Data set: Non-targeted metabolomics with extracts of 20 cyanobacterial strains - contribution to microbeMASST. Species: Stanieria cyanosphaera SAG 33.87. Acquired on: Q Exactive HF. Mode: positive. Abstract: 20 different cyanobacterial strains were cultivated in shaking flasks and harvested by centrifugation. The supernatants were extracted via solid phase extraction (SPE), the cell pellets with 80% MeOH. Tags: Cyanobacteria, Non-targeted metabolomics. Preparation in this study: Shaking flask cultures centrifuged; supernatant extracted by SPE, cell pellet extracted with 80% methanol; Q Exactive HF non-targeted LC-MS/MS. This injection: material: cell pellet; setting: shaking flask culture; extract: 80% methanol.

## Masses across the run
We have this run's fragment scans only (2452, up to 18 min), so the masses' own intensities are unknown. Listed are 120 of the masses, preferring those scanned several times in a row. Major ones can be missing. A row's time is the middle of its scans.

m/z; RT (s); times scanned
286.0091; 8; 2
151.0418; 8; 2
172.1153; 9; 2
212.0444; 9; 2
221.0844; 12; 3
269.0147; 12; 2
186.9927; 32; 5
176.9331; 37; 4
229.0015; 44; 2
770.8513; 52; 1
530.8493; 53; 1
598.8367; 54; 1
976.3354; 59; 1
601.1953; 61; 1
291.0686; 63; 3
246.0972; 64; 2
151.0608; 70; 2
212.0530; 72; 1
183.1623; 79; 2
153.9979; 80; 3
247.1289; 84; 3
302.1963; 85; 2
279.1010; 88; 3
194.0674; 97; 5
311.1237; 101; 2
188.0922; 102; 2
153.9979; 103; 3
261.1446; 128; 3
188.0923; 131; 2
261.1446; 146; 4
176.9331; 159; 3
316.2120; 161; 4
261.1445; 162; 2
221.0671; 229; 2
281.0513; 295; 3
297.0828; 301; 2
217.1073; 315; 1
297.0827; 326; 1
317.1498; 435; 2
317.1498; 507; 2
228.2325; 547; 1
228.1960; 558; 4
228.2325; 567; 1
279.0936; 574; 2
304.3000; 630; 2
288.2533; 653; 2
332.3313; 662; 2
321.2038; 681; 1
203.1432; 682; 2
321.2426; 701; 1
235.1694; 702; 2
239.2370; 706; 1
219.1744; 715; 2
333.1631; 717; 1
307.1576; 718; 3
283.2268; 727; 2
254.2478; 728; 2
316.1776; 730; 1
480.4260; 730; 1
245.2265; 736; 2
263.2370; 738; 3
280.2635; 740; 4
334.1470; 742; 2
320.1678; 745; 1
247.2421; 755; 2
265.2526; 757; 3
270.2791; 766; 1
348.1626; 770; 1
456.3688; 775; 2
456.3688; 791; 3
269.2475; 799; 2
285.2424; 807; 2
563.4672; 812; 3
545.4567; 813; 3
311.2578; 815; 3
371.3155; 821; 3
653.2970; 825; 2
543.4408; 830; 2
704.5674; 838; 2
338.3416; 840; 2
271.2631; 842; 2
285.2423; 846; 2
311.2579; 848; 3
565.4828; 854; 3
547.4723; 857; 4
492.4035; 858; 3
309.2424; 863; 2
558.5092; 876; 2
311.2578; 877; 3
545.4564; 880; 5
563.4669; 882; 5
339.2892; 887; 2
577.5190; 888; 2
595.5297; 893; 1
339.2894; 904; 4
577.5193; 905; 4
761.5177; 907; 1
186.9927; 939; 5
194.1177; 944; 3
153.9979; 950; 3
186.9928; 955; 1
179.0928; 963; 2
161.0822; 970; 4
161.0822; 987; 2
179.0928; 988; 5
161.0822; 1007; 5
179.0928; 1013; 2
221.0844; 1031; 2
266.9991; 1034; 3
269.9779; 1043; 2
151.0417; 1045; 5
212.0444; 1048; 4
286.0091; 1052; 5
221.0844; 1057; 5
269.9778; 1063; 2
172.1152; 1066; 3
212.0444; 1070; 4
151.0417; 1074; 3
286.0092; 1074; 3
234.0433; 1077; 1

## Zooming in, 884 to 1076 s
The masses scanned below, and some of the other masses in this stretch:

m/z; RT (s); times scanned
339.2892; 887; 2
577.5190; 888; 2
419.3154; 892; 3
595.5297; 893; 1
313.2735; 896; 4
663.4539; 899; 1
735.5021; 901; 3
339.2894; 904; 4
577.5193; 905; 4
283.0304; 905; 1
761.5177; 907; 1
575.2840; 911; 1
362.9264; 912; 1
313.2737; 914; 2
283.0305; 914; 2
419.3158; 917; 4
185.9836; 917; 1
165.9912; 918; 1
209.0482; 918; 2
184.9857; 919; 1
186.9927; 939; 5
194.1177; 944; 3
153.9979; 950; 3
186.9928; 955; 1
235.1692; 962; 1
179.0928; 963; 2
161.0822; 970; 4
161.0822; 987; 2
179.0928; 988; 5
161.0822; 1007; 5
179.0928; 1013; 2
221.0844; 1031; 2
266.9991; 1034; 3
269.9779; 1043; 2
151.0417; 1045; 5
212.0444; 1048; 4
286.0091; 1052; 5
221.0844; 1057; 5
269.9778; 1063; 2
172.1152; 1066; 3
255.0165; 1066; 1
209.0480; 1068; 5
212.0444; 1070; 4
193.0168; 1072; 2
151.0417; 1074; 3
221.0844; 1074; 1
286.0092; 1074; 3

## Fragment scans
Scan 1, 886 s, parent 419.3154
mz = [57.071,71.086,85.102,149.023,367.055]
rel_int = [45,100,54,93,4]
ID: Tentative formulas, best first: C26H43O4+, score 0.88. If right, neutral C26H42O4, [M+H]+. If C26H43O4+: peaks explained: 149.023 C8H5O3+, 85.102 C6H13+, 71.086 C5H11+, 57.071 C4H9+. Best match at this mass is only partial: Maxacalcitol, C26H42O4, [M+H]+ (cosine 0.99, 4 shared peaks).

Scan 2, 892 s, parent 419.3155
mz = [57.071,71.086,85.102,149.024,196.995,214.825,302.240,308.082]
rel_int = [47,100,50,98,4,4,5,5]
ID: Tentative formulas, best first: C26H43O4+, score 0.82. If right, neutral C26H42O4, [M+H]+. If C26H43O4+: assigned product ions: 149.024 C8H5O3+, 85.102 C6H13+, 71.086 C5H11+, 57.071 C4H9+. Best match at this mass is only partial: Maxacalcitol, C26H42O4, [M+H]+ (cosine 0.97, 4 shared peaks).

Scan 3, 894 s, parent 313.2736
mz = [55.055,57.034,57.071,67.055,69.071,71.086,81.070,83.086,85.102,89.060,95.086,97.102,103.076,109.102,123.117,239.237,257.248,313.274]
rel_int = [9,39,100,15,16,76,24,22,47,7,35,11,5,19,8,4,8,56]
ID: Probably MG 16:0, C19H38O4, as [M+H-H2O]+. Confidence 0.84.
Peak assignments:
55.055 = C4H7+
57.034 = C3H5O+
57.071 = C4H9+
67.055 = C5H7+
69.071 = C5H9+
71.086 = C5H11+
81.070 = C6H9+
83.086 = C6H11+
85.102 = C6H13+
95.086 = C7H11+
97.102 = C7H13+
103.076 = C5H11O2+
109.102 = C8H13+
123.117 = C9H15+ (C10H22O3 lost)
239.237 = C16H31O+ (C3H6O2 lost)
257.248 = C16H33O2+ (C3H4O lost)
313.274 = C19H37O3+ (precursor)

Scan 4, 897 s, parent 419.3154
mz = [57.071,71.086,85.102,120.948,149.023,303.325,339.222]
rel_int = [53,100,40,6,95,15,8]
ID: Low-mass fragments fit 149.023 C8H5O3+, 85.102 C6H13+, 71.086 C5H11+. No confident formula. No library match.

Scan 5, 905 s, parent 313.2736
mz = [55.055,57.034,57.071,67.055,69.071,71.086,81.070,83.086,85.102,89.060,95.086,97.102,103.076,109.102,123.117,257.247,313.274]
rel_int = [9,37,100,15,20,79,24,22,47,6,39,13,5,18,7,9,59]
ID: Probably MG 16:0, C19H38O4, as [M+H-H2O]+. Confidence 0.84.
Peak assignments:
55.055 = C4H7+
57.034 = C3H5O+
57.071 = C4H9+
67.055 = C5H7+
69.071 = C5H9+
71.086 = C5H11+
81.070 = C6H9+
83.086 = C6H11+
85.102 = C6H13+
95.086 = C7H11+
97.102 = C7H13+
103.076 = C5H11O2+
109.102 = C8H13+
123.117 = C9H15+ (C10H22O3 lost)
313.274 = C19H37O3+ (precursor)

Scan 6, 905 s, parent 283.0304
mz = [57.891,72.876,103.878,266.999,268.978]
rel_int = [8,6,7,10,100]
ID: Likely inorganic or metal-containing ion. Confidence 0.65.

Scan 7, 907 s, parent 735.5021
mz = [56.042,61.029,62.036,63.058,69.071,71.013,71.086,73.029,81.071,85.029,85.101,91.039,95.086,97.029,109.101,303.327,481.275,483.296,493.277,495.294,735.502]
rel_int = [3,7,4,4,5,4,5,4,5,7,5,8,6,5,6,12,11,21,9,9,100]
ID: Tentative composition C40H72NaO10+. Confidence 0.56.
Peak assignments:
61.029 = C2H5O2+
69.071 = C5H9+
71.013 = C3H3O2+
71.086 = C5H11+
73.029 = C3H5O2+
81.071 = C6H9+
85.029 = C4H5O2+
85.101 = C6H13+
91.039 = C3H7O3+
95.086 = C7H11+
97.029 = C5H5O2+
109.101 = C8H13+
483.296 = C26H43O8+
495.294 = C25H44NaO8+
735.502 = C40H72NaO10+ (precursor)

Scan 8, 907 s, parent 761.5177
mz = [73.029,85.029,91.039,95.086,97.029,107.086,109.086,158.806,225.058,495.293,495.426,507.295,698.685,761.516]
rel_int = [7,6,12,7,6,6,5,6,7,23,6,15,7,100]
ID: Low-mass fragments fit 107.086 C8H11+, 95.086 C7H11+, 91.039 C3H7O3+, 85.029 C4H5O2+, 73.029 C3H5O2+. No confident formula. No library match.

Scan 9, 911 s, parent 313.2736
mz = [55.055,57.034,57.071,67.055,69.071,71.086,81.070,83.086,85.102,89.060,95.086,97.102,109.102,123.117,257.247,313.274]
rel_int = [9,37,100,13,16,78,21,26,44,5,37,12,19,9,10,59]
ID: Probably MG 16:0, C19H38O4, as [M+H-H2O]+. Confidence 0.84.
Peak assignments:
55.055 = C4H7+
57.034 = C3H5O+
57.071 = C4H9+
67.055 = C5H7+
69.071 = C5H9+
71.086 = C5H11+
81.070 = C6H9+
83.086 = C6H11+
85.102 = C6H13+
95.086 = C7H11+
97.102 = C7H13+
109.102 = C8H13+
123.117 = C9H15+ (C10H22O3 lost)
313.274 = C19H37O3+ (precursor)

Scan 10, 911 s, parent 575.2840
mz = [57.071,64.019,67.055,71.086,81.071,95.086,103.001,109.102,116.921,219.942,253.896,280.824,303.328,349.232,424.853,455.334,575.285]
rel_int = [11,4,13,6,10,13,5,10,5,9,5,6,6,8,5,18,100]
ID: Low-mass fragments fit 109.102 C8H13+, 95.086 C7H11+, 81.071 C6H9+, 71.086 C5H11+, 67.055 C5H7+. No confident formula. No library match.

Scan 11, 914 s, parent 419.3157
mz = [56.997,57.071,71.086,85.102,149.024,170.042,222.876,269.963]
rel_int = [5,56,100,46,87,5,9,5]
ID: Low-mass fragments fit 149.024 C8H5O3+, 85.102 C6H13+, 71.086 C5H11+. No confident formula. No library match.

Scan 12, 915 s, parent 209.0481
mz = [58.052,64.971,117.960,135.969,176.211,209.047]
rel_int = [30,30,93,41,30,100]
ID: Likely inorganic or metal-containing ion. This scan alone may not settle the call. Confidence 0.78.

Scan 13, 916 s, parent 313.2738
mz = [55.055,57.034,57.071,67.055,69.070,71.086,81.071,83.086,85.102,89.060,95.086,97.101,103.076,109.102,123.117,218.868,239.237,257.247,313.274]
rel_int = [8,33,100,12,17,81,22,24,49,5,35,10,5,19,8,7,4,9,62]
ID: Probably MG 16:0, C19H38O4, as [M+H-H2O]+. Confidence 0.84.
Peak assignments:
55.055 = C4H7+
57.034 = C3H5O+
57.071 = C4H9+
67.055 = C5H7+
69.070 = C5H9+
71.086 = C5H11+
81.071 = C6H9+
83.086 = C6H11+
85.102 = C6H13+
95.086 = C7H11+
97.101 = C7H13+
103.076 = C5H11O2+
109.102 = C8H13+
123.117 = C9H15+ (C10H22O3 lost)
239.237 = C16H31O+ (C3H6O2 lost)
257.247 = C16H33O2+ (C3H4O lost)
313.274 = C19H37O3+ (precursor)

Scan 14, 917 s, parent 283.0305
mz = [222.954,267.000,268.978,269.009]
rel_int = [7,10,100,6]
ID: Reads as iron adduct ion (FeC8H19O5S+). Confidence 0.52.

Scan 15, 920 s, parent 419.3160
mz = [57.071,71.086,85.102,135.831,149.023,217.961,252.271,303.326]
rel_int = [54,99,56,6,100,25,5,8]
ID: Tentative formulas, best first: C26H43O4+, score 0.79. If right, neutral C26H42O4, [M+H]+. If C26H43O4+: peaks explained: 149.023 C8H5O3+, 85.102 C6H13+, 71.086 C5H11+, 57.071 C4H9+. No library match.

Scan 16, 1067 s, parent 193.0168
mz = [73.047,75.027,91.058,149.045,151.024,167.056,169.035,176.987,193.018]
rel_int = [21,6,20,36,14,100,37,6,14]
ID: Likely siloxane background ion. Confidence 0.95.

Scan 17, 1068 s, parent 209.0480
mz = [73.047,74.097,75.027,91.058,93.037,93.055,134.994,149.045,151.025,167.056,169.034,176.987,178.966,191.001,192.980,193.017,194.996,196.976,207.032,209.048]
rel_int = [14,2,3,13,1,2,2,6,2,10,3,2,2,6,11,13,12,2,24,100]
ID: Likely siloxane background ion. Confidence 0.95.

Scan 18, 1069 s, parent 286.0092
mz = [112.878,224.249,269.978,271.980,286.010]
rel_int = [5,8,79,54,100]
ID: Likely inorganic or metal-containing ion. This scan alone may not settle the call. Confidence 0.78.

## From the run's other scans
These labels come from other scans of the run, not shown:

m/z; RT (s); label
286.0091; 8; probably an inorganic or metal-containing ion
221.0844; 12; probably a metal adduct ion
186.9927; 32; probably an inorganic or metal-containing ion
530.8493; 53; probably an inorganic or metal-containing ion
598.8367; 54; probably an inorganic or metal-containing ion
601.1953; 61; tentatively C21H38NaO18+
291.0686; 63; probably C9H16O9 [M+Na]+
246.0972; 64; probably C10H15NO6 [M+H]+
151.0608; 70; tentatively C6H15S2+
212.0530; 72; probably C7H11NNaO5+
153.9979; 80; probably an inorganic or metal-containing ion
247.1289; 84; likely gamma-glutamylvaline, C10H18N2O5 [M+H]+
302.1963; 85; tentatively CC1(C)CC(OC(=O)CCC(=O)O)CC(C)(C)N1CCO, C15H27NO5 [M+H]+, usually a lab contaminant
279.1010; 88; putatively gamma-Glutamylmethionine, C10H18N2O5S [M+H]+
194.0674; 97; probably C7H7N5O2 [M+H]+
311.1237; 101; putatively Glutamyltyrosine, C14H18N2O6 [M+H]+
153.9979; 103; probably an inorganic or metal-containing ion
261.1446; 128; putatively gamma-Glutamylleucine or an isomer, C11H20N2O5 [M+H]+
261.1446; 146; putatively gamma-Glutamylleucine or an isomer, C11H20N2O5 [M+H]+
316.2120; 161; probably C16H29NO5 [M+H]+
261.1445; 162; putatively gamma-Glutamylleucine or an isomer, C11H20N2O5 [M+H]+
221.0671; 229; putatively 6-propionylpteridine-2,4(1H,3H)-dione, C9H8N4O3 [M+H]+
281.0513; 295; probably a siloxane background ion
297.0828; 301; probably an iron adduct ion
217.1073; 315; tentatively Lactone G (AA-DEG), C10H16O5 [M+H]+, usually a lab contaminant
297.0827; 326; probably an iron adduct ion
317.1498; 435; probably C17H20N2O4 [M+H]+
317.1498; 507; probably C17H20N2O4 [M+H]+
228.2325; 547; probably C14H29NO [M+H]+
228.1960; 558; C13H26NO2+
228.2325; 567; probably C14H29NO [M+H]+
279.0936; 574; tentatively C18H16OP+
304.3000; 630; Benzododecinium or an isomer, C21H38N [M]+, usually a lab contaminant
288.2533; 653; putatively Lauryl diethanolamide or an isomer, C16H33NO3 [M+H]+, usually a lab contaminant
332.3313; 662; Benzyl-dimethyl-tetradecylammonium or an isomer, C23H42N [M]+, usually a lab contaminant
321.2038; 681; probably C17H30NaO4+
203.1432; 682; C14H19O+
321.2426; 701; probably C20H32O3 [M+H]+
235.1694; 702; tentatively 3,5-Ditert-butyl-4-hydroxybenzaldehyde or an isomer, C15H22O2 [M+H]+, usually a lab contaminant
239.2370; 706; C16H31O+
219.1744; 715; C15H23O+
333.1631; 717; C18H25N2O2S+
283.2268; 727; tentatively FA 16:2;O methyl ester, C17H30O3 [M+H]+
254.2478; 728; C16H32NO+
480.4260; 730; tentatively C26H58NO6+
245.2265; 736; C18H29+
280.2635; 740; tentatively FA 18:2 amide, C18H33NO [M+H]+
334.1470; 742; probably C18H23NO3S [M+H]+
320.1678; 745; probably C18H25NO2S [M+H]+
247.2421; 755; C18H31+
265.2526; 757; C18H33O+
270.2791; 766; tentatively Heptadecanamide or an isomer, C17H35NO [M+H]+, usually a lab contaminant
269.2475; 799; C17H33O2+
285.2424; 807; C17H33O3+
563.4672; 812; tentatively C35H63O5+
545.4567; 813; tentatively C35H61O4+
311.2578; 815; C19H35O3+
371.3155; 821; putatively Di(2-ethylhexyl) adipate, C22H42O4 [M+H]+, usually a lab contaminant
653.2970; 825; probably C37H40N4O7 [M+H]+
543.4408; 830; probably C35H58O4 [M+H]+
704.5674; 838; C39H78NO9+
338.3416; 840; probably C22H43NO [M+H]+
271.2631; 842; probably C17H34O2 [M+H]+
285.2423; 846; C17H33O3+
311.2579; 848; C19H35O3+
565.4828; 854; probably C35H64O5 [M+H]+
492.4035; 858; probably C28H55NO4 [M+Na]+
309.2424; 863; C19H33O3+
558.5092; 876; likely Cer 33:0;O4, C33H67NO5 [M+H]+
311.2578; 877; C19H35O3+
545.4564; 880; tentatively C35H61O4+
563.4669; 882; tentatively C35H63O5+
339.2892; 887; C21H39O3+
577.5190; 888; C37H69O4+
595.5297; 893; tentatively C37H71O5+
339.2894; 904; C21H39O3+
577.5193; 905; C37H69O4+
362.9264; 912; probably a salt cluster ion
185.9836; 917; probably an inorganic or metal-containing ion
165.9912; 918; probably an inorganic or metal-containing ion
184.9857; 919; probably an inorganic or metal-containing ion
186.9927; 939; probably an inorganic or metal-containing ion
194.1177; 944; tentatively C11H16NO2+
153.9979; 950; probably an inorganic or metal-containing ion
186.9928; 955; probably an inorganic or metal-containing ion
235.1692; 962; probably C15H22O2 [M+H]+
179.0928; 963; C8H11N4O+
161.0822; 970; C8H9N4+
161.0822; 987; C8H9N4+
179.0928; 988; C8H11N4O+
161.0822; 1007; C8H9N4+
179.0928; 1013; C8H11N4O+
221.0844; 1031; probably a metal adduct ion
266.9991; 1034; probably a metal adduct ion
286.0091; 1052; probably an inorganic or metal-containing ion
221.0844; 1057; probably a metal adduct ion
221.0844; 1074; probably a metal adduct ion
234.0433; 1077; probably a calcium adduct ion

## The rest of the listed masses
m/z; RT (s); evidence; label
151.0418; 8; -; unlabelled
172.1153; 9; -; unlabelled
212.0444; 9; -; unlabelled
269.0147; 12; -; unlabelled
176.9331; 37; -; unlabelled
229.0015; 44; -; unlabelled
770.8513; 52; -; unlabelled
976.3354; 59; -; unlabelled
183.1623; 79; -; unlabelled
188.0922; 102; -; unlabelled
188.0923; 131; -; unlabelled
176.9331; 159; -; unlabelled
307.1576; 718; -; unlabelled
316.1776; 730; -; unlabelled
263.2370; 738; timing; probably [M+H-NH3]+ of the molecule that gives 280.2635 (tentatively FA 18:2 amide)
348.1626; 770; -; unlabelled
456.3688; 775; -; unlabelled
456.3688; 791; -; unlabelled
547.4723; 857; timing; probably [M+H-H2O]+ of the molecule that gives 565.4828 (C35H64O5)
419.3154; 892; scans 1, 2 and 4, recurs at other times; unlabelled (perhaps background, or a peak's tail)
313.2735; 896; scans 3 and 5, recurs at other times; likely MG 16:0, C19H38O4 [M+H-H2O]+ (perhaps background, or a peak's tail)
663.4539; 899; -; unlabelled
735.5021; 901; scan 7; tentatively C40H72NaO10+
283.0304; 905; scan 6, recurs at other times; probably an inorganic or metal-containing ion (perhaps background, or a peak's tail)
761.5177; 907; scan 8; unlabelled
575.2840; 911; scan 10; unlabelled
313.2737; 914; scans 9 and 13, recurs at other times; likely MG 16:0, C19H38O4 [M+H-H2O]+ (perhaps background, or a peak's tail)
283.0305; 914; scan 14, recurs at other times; probably an iron adduct ion (perhaps background, or a peak's tail)
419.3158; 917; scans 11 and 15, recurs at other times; unlabelled (perhaps background, or a peak's tail)
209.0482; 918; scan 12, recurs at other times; probably an inorganic or metal-containing ion (perhaps background, or a peak's tail)
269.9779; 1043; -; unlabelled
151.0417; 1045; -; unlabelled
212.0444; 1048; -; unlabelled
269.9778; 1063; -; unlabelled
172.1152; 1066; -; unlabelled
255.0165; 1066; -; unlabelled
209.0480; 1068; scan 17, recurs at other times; probably a siloxane background ion (perhaps background, or a peak's tail)
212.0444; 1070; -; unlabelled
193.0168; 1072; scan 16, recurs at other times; probably a siloxane background ion (perhaps background, or a peak's tail)
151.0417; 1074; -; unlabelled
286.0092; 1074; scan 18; probably an inorganic or metal-containing ion

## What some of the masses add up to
- At 740 s, 2 masses probably come from one molecule, tentatively FA 18:2 amide (C18H33NO): 280.2635 [M+H]+ and 263.2370 [M+H-NH3]+.
- At 854 s, 2 masses probably come from one molecule, C35H64O5: 565.4828 [M+H]+ and 547.4723 [M+H-H2O]+.